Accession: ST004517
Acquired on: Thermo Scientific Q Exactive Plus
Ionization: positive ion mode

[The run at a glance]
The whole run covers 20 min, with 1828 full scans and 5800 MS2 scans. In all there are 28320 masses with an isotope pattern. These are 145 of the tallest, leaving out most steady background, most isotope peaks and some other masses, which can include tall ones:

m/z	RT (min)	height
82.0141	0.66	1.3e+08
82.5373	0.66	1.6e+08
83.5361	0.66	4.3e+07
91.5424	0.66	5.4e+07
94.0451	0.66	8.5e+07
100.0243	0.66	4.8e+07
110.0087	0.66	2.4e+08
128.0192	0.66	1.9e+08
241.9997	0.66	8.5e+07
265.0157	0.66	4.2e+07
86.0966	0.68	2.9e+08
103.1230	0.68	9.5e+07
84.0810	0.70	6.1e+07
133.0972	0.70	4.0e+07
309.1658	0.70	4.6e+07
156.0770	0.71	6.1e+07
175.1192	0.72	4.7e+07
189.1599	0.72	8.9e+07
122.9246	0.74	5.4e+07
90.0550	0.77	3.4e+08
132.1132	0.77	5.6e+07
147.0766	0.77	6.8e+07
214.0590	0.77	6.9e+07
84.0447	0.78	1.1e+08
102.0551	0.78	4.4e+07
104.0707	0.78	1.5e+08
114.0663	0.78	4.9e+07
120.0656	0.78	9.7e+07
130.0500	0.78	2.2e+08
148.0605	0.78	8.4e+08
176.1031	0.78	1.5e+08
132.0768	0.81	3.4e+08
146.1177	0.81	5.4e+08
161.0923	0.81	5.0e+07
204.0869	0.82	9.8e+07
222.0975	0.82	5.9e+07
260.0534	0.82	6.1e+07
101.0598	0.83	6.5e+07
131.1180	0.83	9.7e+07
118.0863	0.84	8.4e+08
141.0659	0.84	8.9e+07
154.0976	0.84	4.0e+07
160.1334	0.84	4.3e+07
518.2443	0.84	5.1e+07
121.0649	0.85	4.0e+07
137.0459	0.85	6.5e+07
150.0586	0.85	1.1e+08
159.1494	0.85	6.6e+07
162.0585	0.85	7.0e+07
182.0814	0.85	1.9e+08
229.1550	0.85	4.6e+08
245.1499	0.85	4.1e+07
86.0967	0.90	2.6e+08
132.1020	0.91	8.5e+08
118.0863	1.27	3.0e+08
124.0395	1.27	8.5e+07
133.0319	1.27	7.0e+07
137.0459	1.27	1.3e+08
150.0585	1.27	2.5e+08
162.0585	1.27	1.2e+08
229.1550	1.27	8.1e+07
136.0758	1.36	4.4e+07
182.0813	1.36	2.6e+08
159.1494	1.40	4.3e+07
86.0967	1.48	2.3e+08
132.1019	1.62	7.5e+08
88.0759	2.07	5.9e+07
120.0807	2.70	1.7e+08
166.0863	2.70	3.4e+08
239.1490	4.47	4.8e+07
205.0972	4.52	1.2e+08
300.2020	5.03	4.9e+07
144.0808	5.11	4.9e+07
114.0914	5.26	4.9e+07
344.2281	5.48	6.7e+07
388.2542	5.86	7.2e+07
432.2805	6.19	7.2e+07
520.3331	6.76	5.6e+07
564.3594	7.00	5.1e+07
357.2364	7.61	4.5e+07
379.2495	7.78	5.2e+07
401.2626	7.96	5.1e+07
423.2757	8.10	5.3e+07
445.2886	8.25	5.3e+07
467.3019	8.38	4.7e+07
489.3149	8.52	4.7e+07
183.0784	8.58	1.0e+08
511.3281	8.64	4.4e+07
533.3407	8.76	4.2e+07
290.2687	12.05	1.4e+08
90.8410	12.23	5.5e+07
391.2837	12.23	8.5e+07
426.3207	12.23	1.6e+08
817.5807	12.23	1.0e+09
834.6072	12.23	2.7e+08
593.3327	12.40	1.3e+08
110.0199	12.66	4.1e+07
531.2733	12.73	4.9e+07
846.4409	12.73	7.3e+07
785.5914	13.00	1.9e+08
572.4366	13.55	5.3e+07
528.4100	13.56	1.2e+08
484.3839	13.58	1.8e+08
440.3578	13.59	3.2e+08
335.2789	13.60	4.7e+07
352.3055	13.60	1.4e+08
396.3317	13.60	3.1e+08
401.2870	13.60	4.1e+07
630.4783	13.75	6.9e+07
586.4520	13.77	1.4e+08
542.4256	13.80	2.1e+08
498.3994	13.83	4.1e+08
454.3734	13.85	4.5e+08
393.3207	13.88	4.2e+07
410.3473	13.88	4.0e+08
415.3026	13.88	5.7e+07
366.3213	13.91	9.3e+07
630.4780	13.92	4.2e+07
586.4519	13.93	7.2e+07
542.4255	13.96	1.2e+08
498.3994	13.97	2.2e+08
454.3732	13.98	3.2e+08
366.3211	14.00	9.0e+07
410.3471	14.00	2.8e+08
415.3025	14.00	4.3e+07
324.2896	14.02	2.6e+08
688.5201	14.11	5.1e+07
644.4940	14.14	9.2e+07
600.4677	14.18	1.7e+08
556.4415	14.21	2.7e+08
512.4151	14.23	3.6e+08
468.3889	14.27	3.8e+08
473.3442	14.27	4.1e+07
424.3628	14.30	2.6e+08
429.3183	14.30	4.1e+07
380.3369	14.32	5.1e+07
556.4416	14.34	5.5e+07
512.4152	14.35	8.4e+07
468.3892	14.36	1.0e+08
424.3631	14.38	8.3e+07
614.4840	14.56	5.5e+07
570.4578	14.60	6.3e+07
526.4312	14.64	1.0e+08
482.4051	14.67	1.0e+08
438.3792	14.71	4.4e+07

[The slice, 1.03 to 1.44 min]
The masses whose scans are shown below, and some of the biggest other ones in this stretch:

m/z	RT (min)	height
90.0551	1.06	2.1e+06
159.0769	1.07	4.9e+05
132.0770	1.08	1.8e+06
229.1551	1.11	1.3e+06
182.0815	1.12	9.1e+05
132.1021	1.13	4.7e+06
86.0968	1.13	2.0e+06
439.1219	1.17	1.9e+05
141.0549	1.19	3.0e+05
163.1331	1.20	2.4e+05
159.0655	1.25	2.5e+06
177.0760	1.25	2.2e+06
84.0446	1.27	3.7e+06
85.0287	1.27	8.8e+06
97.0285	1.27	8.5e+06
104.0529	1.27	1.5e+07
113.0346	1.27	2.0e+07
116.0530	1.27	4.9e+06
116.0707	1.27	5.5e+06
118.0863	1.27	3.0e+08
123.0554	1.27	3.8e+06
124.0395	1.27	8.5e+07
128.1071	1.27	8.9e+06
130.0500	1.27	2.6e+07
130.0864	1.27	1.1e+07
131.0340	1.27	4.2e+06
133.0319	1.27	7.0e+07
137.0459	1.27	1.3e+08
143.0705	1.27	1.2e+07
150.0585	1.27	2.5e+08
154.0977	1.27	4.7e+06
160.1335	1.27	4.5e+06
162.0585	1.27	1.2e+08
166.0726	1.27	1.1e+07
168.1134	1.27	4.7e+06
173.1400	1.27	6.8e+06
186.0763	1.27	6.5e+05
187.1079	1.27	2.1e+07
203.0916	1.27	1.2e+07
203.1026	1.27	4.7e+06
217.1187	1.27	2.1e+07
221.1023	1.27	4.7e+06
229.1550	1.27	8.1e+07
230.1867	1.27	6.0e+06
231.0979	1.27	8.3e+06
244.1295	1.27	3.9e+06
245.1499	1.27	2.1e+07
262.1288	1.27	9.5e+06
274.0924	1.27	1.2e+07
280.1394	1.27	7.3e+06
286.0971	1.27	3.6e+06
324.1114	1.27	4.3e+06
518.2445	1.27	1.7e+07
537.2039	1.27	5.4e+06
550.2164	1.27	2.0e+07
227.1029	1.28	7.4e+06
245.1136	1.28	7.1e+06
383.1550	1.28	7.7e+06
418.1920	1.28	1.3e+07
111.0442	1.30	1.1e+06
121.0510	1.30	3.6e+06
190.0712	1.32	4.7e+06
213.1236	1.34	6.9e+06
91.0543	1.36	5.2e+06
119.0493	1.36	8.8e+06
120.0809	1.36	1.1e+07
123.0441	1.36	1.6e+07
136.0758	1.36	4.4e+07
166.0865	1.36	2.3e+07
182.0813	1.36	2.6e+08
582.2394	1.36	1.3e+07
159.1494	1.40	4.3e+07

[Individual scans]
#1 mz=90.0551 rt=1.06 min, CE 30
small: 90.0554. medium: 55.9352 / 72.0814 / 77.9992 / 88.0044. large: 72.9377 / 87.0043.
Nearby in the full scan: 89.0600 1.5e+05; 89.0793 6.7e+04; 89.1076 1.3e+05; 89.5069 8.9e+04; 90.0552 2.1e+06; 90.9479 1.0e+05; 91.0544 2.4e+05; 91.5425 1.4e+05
Ion formula C3H8NO2+; adduct and structure open. Much of the strong signal is not assigned to this ion.

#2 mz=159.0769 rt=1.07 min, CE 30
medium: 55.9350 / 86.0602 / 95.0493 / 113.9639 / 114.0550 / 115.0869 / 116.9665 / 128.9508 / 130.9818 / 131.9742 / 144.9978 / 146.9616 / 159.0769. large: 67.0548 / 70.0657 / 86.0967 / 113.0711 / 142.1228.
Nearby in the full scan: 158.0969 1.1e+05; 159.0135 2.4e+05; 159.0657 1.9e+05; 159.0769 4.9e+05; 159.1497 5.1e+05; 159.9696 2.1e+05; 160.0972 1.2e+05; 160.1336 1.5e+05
C6H11N2O3+; most likely C6H10N2O3 as [M+H]+. No structure assigned. Likely class: Carboxylic acids and derivatives. A better scan would help confirm this. The spectrum may be mixed.
Peak formulas, by exact mass:
- 67.0548 C5H7+ (loss of CH4N2O3)
- 70.0657 C4H8N+ (loss of C2H3NO3)
- 86.0602 C4H8NO+ (loss of C2H3NO2)
- 113.0711 C5H9N2O+ (loss of CH2O2)
- 114.0550 C5H8NO2+ (loss of CH3NO)
- 115.0869 C5H11N2O+ (loss of CO2)
- 159.0769 C6H11N2O3+ (precursor)

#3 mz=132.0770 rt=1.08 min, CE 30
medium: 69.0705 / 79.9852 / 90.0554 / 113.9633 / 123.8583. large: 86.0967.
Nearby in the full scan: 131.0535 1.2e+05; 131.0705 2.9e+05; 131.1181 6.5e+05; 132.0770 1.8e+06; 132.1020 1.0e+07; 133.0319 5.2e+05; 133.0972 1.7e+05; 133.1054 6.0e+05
Ion formula C4H10N3O2+; adduct and structure open. Much of the strong signal is not assigned to this ion. The spectrum may be mixed.

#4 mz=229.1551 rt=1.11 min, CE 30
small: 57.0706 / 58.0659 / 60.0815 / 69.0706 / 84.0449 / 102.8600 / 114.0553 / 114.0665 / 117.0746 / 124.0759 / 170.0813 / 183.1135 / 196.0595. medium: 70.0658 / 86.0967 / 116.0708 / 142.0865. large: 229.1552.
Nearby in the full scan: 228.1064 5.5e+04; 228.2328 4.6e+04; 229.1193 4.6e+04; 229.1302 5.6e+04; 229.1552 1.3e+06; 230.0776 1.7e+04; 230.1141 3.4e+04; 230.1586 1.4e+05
Tentatively Tmap, CC(C(=O)N1CCCC1C(=O)[O-])[N+](C)(C)C (C11H21N2O3, [M]+). Likely class: Carboxylic acids and derivatives.
Chance of each structure for C11H20N2O3 [M]+:
- Tmap, CC(C(=O)N1CCCC1C(=O)[O-])[N+](C)(C)C, p=67%
- other, p=33%
Peak formulas, by exact mass:
- 57.0706 C4H9+
- 58.0659 C3H8N+
- 60.0815 C3H10N+
- 69.0706 C5H9+
- 70.0658 C4H8N+
- 84.0449 C4H6NO+
- 86.0967 C5H12N+
- 114.0553 C5H8NO2+
- 116.0708 C5H10NO2+
- 124.0759 C7H10NO+
- 142.0865 C7H12NO2+ (loss of C4H9NO)
- 170.0813 C8H12NO3+ (loss of C3H9N)
- 229.1552 C11H21N2O3+ (precursor)

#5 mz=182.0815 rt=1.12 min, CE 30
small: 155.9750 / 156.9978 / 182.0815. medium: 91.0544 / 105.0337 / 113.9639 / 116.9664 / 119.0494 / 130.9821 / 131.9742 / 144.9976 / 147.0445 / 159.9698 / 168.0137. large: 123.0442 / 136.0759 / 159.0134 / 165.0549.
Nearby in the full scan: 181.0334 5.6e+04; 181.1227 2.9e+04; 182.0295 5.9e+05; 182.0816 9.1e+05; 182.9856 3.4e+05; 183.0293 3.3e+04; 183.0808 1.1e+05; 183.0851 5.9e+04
[M+H]+ of C9H11NO3, probably Tyrosine, NC(Cc1ccc(O)cc1)C(=O)O. Likely class: Carboxylic acids and derivatives.
Chance of each structure for C9H11NO3 [M+H]+:
- Tyrosine, NC(Cc1ccc(O)cc1)C(=O)O, p=85%
- other, p=15%
Peak formulas, by exact mass:
- 91.0544 C7H7+ benzyl/tropylium
- 105.0337 C7H5O+ (loss of C2H7NO2)
- 119.0494 C8H7O+ (loss of CH5NO2)
- 123.0442 C7H7O2+ (loss of C2H5NO)
- 136.0759 C8H10NO+ tyrosine immonium
- 147.0445 C9H7O2+ (loss of H2O + NH3)
- 165.0549 C9H9O3+ (loss of NH3)
- 182.0815 C9H12NO3+ (precursor)

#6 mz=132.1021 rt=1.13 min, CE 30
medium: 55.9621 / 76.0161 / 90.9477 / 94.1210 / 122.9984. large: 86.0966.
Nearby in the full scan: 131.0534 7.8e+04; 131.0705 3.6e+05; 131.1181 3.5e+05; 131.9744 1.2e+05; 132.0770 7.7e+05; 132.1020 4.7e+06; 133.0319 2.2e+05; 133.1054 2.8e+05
C6H14NO2+; most likely C6H13NO2 as [M+H]+. No structure assigned. Likely class: Carboxylic acids and derivatives.
Peak formulas, by exact mass:
- 86.0966 C5H12N+ (loss of CH2O2)

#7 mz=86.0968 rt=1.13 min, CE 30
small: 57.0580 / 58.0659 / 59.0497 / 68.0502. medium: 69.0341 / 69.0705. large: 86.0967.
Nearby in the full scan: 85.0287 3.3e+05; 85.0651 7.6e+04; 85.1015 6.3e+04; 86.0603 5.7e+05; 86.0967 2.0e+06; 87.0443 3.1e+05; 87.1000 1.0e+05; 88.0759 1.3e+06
C5H12N+; most likely C5H11N as [M+H]+. No structure assigned.
Chance of each structure for C5H11N [M+H]+:
- pentan-2-imine, CCCC(C)=N, p=7%
- Piperidine, C1CCNCC1, p=7%
- other, p=86%
Peak formulas, by exact mass:
- 58.0659 C3H8N+ (loss of C2H4)
- 69.0705 C5H9+ (loss of NH3)
- 86.0967 C5H12N+ (precursor)

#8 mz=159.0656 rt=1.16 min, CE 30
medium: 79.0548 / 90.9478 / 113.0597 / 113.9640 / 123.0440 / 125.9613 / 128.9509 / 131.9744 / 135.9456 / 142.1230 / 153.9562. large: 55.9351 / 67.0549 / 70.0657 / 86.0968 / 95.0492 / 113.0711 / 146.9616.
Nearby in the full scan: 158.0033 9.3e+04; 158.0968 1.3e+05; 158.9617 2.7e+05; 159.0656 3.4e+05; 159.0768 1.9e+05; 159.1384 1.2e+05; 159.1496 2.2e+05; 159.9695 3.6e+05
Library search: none. No formula scored well. Fragments with one fitting formula: 113.0711 C5H9N2O+, 113.0597 C6H9O2+, 95.0492 C6H7O+, 79.0548 C6H7+, 67.0549 C5H7+. The spectrum may be mixed.

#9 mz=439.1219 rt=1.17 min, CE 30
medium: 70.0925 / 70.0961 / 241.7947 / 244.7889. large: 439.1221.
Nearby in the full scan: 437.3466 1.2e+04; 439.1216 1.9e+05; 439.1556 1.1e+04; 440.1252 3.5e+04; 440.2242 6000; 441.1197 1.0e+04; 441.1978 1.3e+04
Ion formula C15H28KO12+; adduct and structure open. This ion alone may not settle the call.

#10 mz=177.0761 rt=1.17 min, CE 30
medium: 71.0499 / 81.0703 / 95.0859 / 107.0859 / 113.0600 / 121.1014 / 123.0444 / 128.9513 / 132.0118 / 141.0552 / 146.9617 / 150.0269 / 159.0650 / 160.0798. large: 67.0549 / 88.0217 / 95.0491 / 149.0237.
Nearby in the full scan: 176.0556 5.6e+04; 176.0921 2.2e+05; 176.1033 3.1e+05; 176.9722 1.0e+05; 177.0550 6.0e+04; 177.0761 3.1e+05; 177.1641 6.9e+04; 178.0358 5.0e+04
C7H13O5+; most likely C7H12O5 as [M+H]+. No structure assigned. Much of the strong signal is not assigned to this ion. The spectrum may be mixed.

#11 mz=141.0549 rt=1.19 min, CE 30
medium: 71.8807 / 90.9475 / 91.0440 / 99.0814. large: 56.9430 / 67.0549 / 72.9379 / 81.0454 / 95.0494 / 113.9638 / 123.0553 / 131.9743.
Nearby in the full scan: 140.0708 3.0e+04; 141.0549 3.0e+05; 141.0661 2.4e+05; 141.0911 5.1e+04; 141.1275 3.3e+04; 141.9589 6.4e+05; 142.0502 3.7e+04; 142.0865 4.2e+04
Tentative composition C7H9O3+. Much of the strong signal is not assigned to this ion. The spectrum may be mixed.

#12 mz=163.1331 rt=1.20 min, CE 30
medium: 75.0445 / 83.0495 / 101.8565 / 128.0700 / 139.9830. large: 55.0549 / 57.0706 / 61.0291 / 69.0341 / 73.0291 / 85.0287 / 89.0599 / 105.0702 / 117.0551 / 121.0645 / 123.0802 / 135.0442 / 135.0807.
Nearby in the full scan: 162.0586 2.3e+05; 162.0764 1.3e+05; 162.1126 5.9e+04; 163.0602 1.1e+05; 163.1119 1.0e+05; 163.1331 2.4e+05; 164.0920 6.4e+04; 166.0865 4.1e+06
C8H19O3+; most likely C8H18O3 as [M+H]+. No structure assigned. The spectrum may be mixed.

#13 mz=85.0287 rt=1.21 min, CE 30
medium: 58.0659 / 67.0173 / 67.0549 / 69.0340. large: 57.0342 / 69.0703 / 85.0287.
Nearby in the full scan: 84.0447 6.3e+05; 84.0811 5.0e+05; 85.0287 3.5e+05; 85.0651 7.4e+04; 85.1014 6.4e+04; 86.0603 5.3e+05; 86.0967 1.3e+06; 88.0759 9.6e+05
Ion formula C4H5O2+; adduct and structure open. Possibly formed in the source.

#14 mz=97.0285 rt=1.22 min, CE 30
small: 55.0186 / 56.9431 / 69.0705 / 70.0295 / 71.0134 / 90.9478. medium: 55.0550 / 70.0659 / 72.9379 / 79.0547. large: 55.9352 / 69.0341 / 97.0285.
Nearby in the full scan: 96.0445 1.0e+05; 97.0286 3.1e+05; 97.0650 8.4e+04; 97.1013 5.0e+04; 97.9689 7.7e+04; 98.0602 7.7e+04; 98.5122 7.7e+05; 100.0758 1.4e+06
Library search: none. No formula scored well. Neutral losses: CO to 69.0341, C2H2O to 55.0186. Fragments with one fitting formula: 71.0134 C3H3O2+, 69.0341 C4H5O+, 55.0186 C3H3O+.

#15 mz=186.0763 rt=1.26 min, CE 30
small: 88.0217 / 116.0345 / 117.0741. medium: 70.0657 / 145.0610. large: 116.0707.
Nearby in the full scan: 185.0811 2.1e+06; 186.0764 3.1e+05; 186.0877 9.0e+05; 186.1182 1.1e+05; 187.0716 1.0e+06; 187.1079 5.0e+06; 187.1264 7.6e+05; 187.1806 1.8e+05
Tentative composition C8H12NO4+. Likely class: Carboxylic acids and derivatives. The spectrum may be mixed.
Chance of each structure for C8H11NO4 [M+H]+:
- 2-(7-oxo-4-oxa-1-azabicyclo[3.2.0]heptan-3-yl)ethyl formate, O=COCCC1CN2C(=O)CC2O1, p=22%
- COC(=O)C1C(C)OC2CC(=O)N21, p=9%
- 1,4-diacetyl-3-methoxyazetidin-2-one, COC1C(=O)N(C(C)=O)C1C(C)=O, p=5%
- other, p=64%
Peak formulas, by exact mass:
- 70.0657 C4H8N+
- 116.0707 C5H10NO2+ (loss of C3H2O2)

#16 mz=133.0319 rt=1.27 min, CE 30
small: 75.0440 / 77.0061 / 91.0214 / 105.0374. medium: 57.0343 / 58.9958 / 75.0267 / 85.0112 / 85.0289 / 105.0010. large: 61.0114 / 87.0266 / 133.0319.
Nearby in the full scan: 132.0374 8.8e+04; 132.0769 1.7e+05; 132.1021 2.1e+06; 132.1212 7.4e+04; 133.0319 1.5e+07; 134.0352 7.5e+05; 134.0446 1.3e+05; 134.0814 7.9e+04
Ion formula C5H9O2S+; adduct and structure open. Likely class: Lactones.
Peak formulas, by exact mass:
- 57.0343 C3H5O+ (loss of C2H4OS)
- 58.9958 C2H3S+ (loss of C3H6O2)
- 61.0114 C2H5S+ (loss of C3H4O2)
- 75.0267 C3H7S+ (loss of C2H2O2)
- 77.0061 C2H5OS+ (loss of C3H4O)
- 85.0112 C4H5S+ (loss of CH4O2)
- 85.0289 C4H5O2+ (loss of CH4S)
- 87.0266 C4H7S+ (loss of CH2O2)
- 91.0214 C3H7OS+ (loss of C2H2O)
- 105.0010 C3H5O2S+ (loss of C2H4)
- 105.0374 C4H9OS+ (loss of CO)
- 133.0319 C5H9O2S+ (precursor)

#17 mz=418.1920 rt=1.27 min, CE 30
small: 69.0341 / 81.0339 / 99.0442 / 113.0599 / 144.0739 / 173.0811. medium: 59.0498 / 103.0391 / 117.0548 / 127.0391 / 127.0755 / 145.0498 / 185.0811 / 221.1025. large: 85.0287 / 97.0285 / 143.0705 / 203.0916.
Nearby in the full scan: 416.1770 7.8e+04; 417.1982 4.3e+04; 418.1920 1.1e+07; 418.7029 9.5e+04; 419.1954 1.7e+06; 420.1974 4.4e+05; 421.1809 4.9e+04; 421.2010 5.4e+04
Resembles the [M+NH4]+ spectrum of Palatinose (OCC1OC(OCC2OC(O)(CO)C(O)C2O)C(O)C(O)C1O, m/z 360.1500); the precursor differs by +C3H6O. Ion C15H32NO12+, neutral C15H28O12. The link is tentative.
Peak formulas, by exact mass:
- 69.0341 C4H5O+
- 81.0339 C5H5O+
- 85.0287 C4H5O2+
- 97.0285 C5H5O2+
- 99.0442 C5H7O2+
- 103.0391 C4H7O3+
- 113.0599 C6H9O2+
- 127.0391 C6H7O3+
- 127.0755 C7H11O2+
- 143.0705 C7H11O3+
- 145.0498 C6H9O4+
- 173.0811 C8H13O4+
- 185.0811 C9H13O4+
- 203.0916 C9H15O5+
- 221.1025 C9H17O6+

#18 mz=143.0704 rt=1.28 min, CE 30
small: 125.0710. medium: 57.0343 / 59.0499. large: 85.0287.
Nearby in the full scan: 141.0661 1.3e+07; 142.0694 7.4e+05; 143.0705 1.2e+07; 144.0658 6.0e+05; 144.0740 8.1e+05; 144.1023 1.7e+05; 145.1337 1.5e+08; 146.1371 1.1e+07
Comes out with scan 17, whose fragments include this mass, so it may be a piece broken off in the ion source. From this scan alone: Ion formula C7H11O3+; adduct and structure open.
Peak formulas, by exact mass:
- 57.0343 C3H5O+ (loss of C4H6O2)
- 59.0499 C3H7O+ (loss of C4H4O2)
- 85.0287 C4H5O2+ (loss of C3H6O)

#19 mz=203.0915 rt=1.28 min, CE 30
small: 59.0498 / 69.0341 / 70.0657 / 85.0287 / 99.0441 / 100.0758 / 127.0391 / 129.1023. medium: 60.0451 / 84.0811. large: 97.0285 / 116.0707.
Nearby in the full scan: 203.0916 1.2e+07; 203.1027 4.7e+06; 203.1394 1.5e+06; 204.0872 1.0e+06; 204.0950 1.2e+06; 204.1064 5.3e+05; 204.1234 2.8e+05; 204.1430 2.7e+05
Comes out with scan 17, whose fragments include this mass, so it may be a piece broken off in the ion source. Without that clue: Ion formula C9H15O5+; adduct and structure open.
Peak formulas, by exact mass:
- 85.0287 C4H5O2+
- 97.0285 C5H5O2+

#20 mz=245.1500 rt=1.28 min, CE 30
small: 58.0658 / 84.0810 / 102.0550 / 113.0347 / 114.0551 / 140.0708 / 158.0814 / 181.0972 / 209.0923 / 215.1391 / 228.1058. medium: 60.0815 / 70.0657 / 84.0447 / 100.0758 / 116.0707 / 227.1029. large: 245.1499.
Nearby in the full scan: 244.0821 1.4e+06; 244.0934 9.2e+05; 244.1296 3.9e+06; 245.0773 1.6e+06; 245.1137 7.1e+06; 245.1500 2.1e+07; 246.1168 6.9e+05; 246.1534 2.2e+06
Ion formula C11H21N2O4+; adduct and structure open. Likely class: Carboxylic acids and derivatives.
Peak formulas, by exact mass:
- 58.0658 C3H8N+
- 60.0815 C3H10N+
- 70.0657 C4H8N+
- 84.0447 C4H6NO+
- 84.0810 C5H10N+
- 100.0758 C5H10NO+
- 102.0550 C4H8NO2+
- 113.0347 C4H5N2O2+
- 114.0551 C5H8NO2+
- 116.0707 C5H10NO2+
- 140.0708 C7H10NO2+
- 158.0814 C7H12NO3+ (loss of C4H9NO)
- 181.0972 C9H13N2O2+
- 245.1499 C11H21N2O4+ (precursor)

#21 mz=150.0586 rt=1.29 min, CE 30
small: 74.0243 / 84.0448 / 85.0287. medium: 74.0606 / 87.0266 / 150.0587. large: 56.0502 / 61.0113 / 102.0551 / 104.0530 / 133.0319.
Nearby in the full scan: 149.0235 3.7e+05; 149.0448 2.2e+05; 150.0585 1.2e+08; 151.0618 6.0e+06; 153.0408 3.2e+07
Neutral formula C5H11NO2S ([M+H]+); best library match Methionine, SMILES CSCCC(N)C(=O)O. Belongs to Carboxylic acids and derivatives.
Peak formulas, by exact mass:
- 56.0502 C3H6N+ (loss of C2H6O2S)
- 61.0113 C2H5S+ (loss of C3H7NO2)
- 74.0243 C2H4NO2+ (loss of C3H8S)
- 74.0606 C3H8NO+ (loss of C2H4OS)
- 84.0448 C4H6NO+
- 85.0287 C4H5O2+
- 87.0266 C4H7S+ (loss of CH5NO2)
- 102.0551 C4H8NO2+ (loss of CH4S)
- 104.0530 C4H10NS+ (loss of CH2O2)
- 133.0319 C5H9O2S+ (loss of NH3)
- 150.0587 C5H12NO2S+ (precursor)

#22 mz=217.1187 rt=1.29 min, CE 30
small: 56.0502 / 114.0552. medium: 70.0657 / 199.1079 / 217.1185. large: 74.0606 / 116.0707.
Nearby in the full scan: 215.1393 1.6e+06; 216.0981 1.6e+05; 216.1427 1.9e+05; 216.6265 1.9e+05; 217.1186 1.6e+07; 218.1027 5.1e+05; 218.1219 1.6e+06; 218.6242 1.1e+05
C9H16N2O4, seen as [M+H]+. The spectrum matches H-thr-pro-oh, CC(O)C(N)C(=O)N1CCCC1C(=O)O (MSI level 2). Belongs to Organic acids and derivatives > Carboxylic acids and derivatives.
Peak formulas, by exact mass:
- 56.0502 C3H6N+
- 70.0657 C4H8N+ pyrrolinium (proline/pyrrolidine immonium)
- 74.0606 C3H8NO+
- 114.0552 C5H8NO2+ from *N1CCCC1C(=O)O
- 116.0707 C5H10NO2+ from *N1CCCC1C(=O)O
- 199.1079 C9H15N2O3+ (loss of H2O)
- 217.1185 C9H17N2O4+ (precursor)

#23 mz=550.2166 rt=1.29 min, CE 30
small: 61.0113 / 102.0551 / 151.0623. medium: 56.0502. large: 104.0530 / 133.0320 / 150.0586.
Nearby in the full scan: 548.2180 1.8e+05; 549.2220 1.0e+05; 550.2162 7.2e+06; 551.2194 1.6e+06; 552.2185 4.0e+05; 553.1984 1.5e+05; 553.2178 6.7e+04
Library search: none. Candidate ion formulas, none certain: C20H40NO14S+, score 0.12. Fragments with one fitting formula: 56.0502 C3H6N+.

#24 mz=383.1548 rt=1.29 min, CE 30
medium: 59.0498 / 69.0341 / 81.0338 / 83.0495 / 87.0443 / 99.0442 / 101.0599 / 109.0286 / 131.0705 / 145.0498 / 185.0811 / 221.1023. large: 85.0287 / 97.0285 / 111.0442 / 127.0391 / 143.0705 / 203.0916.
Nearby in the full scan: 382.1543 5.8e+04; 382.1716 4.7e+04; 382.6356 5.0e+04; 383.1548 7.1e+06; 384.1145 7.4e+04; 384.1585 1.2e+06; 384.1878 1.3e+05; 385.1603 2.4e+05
C15H27O11+; most likely C15H26O11 as [M+H]+. No structure assigned.
Peak formulas, by exact mass:
- 59.0498 C3H7O+
- 69.0341 C4H5O+
- 81.0338 C5H5O+
- 83.0495 C5H7O+
- 85.0287 C4H5O2+
- 87.0443 C4H7O2+
- 97.0285 C5H5O2+
- 99.0442 C5H7O2+
- 101.0599 C5H9O2+
- 109.0286 C6H5O2+
- 111.0442 C6H7O2+
- 127.0391 C6H7O3+
- 131.0705 C6H11O3+
- 143.0705 C7H11O3+
- 145.0498 C6H9O4+
- 185.0811 C9H13O4+
- 203.0916 C9H15O5+
- 221.1023 C9H17O6+

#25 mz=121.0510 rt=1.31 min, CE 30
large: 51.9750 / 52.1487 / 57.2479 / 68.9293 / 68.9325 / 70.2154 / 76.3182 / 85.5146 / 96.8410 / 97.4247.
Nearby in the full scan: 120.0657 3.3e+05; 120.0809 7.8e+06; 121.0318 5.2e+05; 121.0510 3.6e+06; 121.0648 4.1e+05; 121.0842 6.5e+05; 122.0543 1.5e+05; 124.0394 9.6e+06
Tentative composition C5H5N4+. Much of the strong signal is not assigned to this ion.

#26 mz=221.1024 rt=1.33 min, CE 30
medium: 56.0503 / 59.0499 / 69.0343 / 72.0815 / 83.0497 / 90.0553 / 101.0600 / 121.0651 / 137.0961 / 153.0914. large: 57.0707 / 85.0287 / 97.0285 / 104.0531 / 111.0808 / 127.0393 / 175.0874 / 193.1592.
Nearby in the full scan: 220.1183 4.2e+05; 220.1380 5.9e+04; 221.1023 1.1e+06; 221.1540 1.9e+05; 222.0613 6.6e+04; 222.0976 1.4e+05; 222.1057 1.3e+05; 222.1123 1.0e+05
Elutes with scan 17, whose fragments include this mass, so it may be a piece broken off in the ion source. Going by this scan only: Tentative composition C9H17O6+.
Peak formulas, by exact mass:
- 57.0707 C4H9+
- 59.0499 C3H7O+
- 69.0343 C4H5O+
- 83.0497 C5H7O+
- 85.0287 C4H5O2+
- 97.0285 C5H5O2+
- 101.0600 C5H9O2+
- 111.0808 C7H11O+
- 121.0651 C8H9O+
- 127.0393 C6H7O3+

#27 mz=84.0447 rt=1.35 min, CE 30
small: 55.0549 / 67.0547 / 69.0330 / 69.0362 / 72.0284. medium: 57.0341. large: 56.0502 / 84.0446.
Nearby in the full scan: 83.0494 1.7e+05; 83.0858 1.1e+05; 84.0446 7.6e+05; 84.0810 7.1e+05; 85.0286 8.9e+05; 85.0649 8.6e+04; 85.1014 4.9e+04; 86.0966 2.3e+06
C4H6NO+; most likely C4H5NO as [M+H]+. No structure assigned. A better scan would help confirm this.
Peak formulas, by exact mass:
- 56.0502 C3H6N+ (loss of CO)
- 57.0341 C3H5O+ (loss of HCN)
- 84.0446 C4H6NO+ (precursor)

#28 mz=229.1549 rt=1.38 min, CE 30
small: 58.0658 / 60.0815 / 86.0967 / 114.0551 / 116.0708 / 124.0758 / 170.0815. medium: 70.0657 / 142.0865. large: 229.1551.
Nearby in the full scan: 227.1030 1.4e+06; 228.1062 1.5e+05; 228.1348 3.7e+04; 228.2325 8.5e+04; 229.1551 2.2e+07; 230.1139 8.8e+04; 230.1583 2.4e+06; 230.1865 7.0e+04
[M]+ of C11H21N2O3, probably Tmap, CC(C(=O)N1CCCC1C(=O)[O-])[N+](C)(C)C. Likely class: Carboxylic acids and derivatives.
Chance of each structure for C11H20N2O3 [M]+:
- Tmap, CC(C(=O)N1CCCC1C(=O)[O-])[N+](C)(C)C, p=71%
- other, p=29%
Peak formulas, by exact mass:
- 58.0658 C3H8N+
- 60.0815 C3H10N+ protonated trimethylamine
- 70.0657 C4H8N+ pyrrolinium (proline/pyrrolidine immonium)
- 86.0967 C5H12N+
- 114.0551 C5H8NO2+
- 116.0708 C5H10NO2+
- 124.0758 C7H10NO+
- 142.0865 C7H12NO2+ (loss of C4H9NO)
- 170.0815 C8H12NO3+ (loss of C3H9N)
- 229.1551 C11H21N2O3+ (precursor)

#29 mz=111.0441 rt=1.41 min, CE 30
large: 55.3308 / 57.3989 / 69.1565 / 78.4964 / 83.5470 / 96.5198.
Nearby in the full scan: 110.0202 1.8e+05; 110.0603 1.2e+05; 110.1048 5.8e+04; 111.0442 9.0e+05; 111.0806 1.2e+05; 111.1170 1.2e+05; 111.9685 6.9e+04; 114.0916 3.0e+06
Appears at about the same time as scan 24, whose fragments include this mass, so it may be a piece broken off in the ion source. Going by this scan only: Tentative composition C6H7O2+. Possibly formed in the source. Much of the strong signal is not assigned to this ion.

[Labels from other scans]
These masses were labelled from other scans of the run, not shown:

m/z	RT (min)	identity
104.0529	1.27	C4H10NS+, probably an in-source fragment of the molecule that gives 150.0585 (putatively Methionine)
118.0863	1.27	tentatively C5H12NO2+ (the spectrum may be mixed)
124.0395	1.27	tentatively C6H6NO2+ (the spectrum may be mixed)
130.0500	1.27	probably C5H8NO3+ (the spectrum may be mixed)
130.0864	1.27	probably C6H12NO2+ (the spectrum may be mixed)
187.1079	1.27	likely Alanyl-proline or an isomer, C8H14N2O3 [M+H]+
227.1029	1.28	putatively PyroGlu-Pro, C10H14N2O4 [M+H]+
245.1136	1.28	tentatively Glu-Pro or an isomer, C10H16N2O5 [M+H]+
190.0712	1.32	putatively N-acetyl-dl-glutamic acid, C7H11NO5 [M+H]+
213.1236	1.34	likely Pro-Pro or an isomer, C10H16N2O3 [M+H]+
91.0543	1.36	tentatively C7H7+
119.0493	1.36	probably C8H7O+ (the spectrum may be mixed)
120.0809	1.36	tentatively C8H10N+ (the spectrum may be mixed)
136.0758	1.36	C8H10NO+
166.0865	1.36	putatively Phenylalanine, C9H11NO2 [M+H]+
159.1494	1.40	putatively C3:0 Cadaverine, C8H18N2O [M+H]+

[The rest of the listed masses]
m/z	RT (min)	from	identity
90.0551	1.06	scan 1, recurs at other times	probably C3H8NO2+ (the spectrum may be mixed) (perhaps background, or a peak's tail)
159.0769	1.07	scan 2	probably C6H10N2O3 [M+H]+ (the spectrum may be mixed)
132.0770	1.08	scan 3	probably C4H10N3O2+ (the spectrum may be mixed)
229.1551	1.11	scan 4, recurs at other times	tentatively Tmap, C11H21N2O3 [M]+ (perhaps background, or a peak's tail)
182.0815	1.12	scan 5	likely Tyrosine, C9H11NO3 [M+H]+
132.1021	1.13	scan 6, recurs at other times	probably C6H13NO2 [M+H]+ (perhaps background, or a peak's tail)
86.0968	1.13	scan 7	probably C5H11N [M+H]+
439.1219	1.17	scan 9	probably C15H28KO12+
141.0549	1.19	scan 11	tentatively C7H9O3+ (the spectrum may be mixed)
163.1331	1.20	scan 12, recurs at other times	probably C8H18O3 [M+H]+ (the spectrum may be mixed) (perhaps background, or a peak's tail)
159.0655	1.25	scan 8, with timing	probably [M+H-H2O]+ of the molecule that gives 177.0760 (C7H12O5)
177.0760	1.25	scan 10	probably C7H12O5 [M+H]+ (the spectrum may be mixed)
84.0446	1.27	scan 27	probably C4H5NO [M+H]+
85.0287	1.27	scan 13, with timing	C4H5O2+, probably an in-source fragment of the molecule that gives 418.1920 (C15H28O12)
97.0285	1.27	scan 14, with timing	probably an in-source fragment of the molecule that gives 418.1920 (C15H28O12)
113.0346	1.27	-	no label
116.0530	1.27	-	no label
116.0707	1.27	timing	probably an in-source fragment of the molecule that gives 229.1550 (likely Tmap)
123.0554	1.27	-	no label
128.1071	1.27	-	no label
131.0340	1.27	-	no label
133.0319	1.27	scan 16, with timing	probably [M+H-NH3]+ of the molecule that gives 150.0585 (putatively Methionine)
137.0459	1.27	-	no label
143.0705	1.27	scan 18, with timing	C7H11O3+, probably an in-source fragment of the molecule that gives 418.1920 (C15H28O12)
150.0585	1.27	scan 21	putatively Methionine, C5H11NO2S [M+H]+
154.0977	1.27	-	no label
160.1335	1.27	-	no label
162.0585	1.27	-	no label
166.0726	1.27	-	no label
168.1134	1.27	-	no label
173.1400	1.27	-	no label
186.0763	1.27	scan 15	tentatively C8H12NO4+ (the spectrum may be mixed)
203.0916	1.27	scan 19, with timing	C9H15O5+, probably an in-source fragment of the molecule that gives 418.1920 (C15H28O12)
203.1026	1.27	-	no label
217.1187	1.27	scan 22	putatively H-thr-pro-oh, C9H16N2O4 [M+H]+
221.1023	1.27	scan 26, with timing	C9H17O6+, probably an in-source fragment of the molecule that gives 418.1920 (C15H28O12)
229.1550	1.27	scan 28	likely Tmap, C11H21N2O3 [M]+
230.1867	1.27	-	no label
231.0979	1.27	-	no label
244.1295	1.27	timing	probably [M+NH4]+ of the molecule that gives 227.1029 (putatively PyroGlu-Pro)
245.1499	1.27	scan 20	C11H21N2O4+
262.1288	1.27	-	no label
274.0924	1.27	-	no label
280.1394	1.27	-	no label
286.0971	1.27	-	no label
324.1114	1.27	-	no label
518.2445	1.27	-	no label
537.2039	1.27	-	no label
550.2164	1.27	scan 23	no label
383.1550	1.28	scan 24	probably C15H26O11 [M+H]+
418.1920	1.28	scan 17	probably C15H28O12 [M+NH4]+
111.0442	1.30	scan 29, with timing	C6H7O2+, probably an in-source fragment of the molecule that gives 383.1550 (C15H26O11)
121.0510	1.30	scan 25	tentatively C5H5N4+ (the spectrum may be mixed)
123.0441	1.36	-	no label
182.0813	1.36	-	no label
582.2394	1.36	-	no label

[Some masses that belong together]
- At 1.25 min, 2 masses probably come from one molecule, C7H12O5: 177.0760 [M+H]+ and 159.0655 [M+H-H2O]+.
- At 1.27 min, 3 masses probably come from one molecule, putatively Methionine (C5H11NO2S): 150.0585 [M+H]+, 133.0319 [M+H-NH3]+ and 104.0529 fragment.
- At 1.27 min, 2 masses probably come from one molecule, likely Tmap (C11H21N2O3): 229.1550 [M]+ and 116.0707 fragment.
- At 1.28 min, 2 masses probably come from one molecule, putatively PyroGlu-Pro (C10H14N2O4): 227.1029 [M+H]+ and 244.1295 [M+NH4]+.
- At 1.28 min, 6 masses probably come from one molecule, C15H28O12: 418.1920 [M+NH4]+, 85.0287 fragment, 97.0285 fragment, 143.0705 fragment, 203.0916 fragment and 221.1023 fragment.
- At 1.28 min, 2 masses probably come from one molecule, C15H26O11: 383.1550 [M+H]+ and 111.0442 fragment.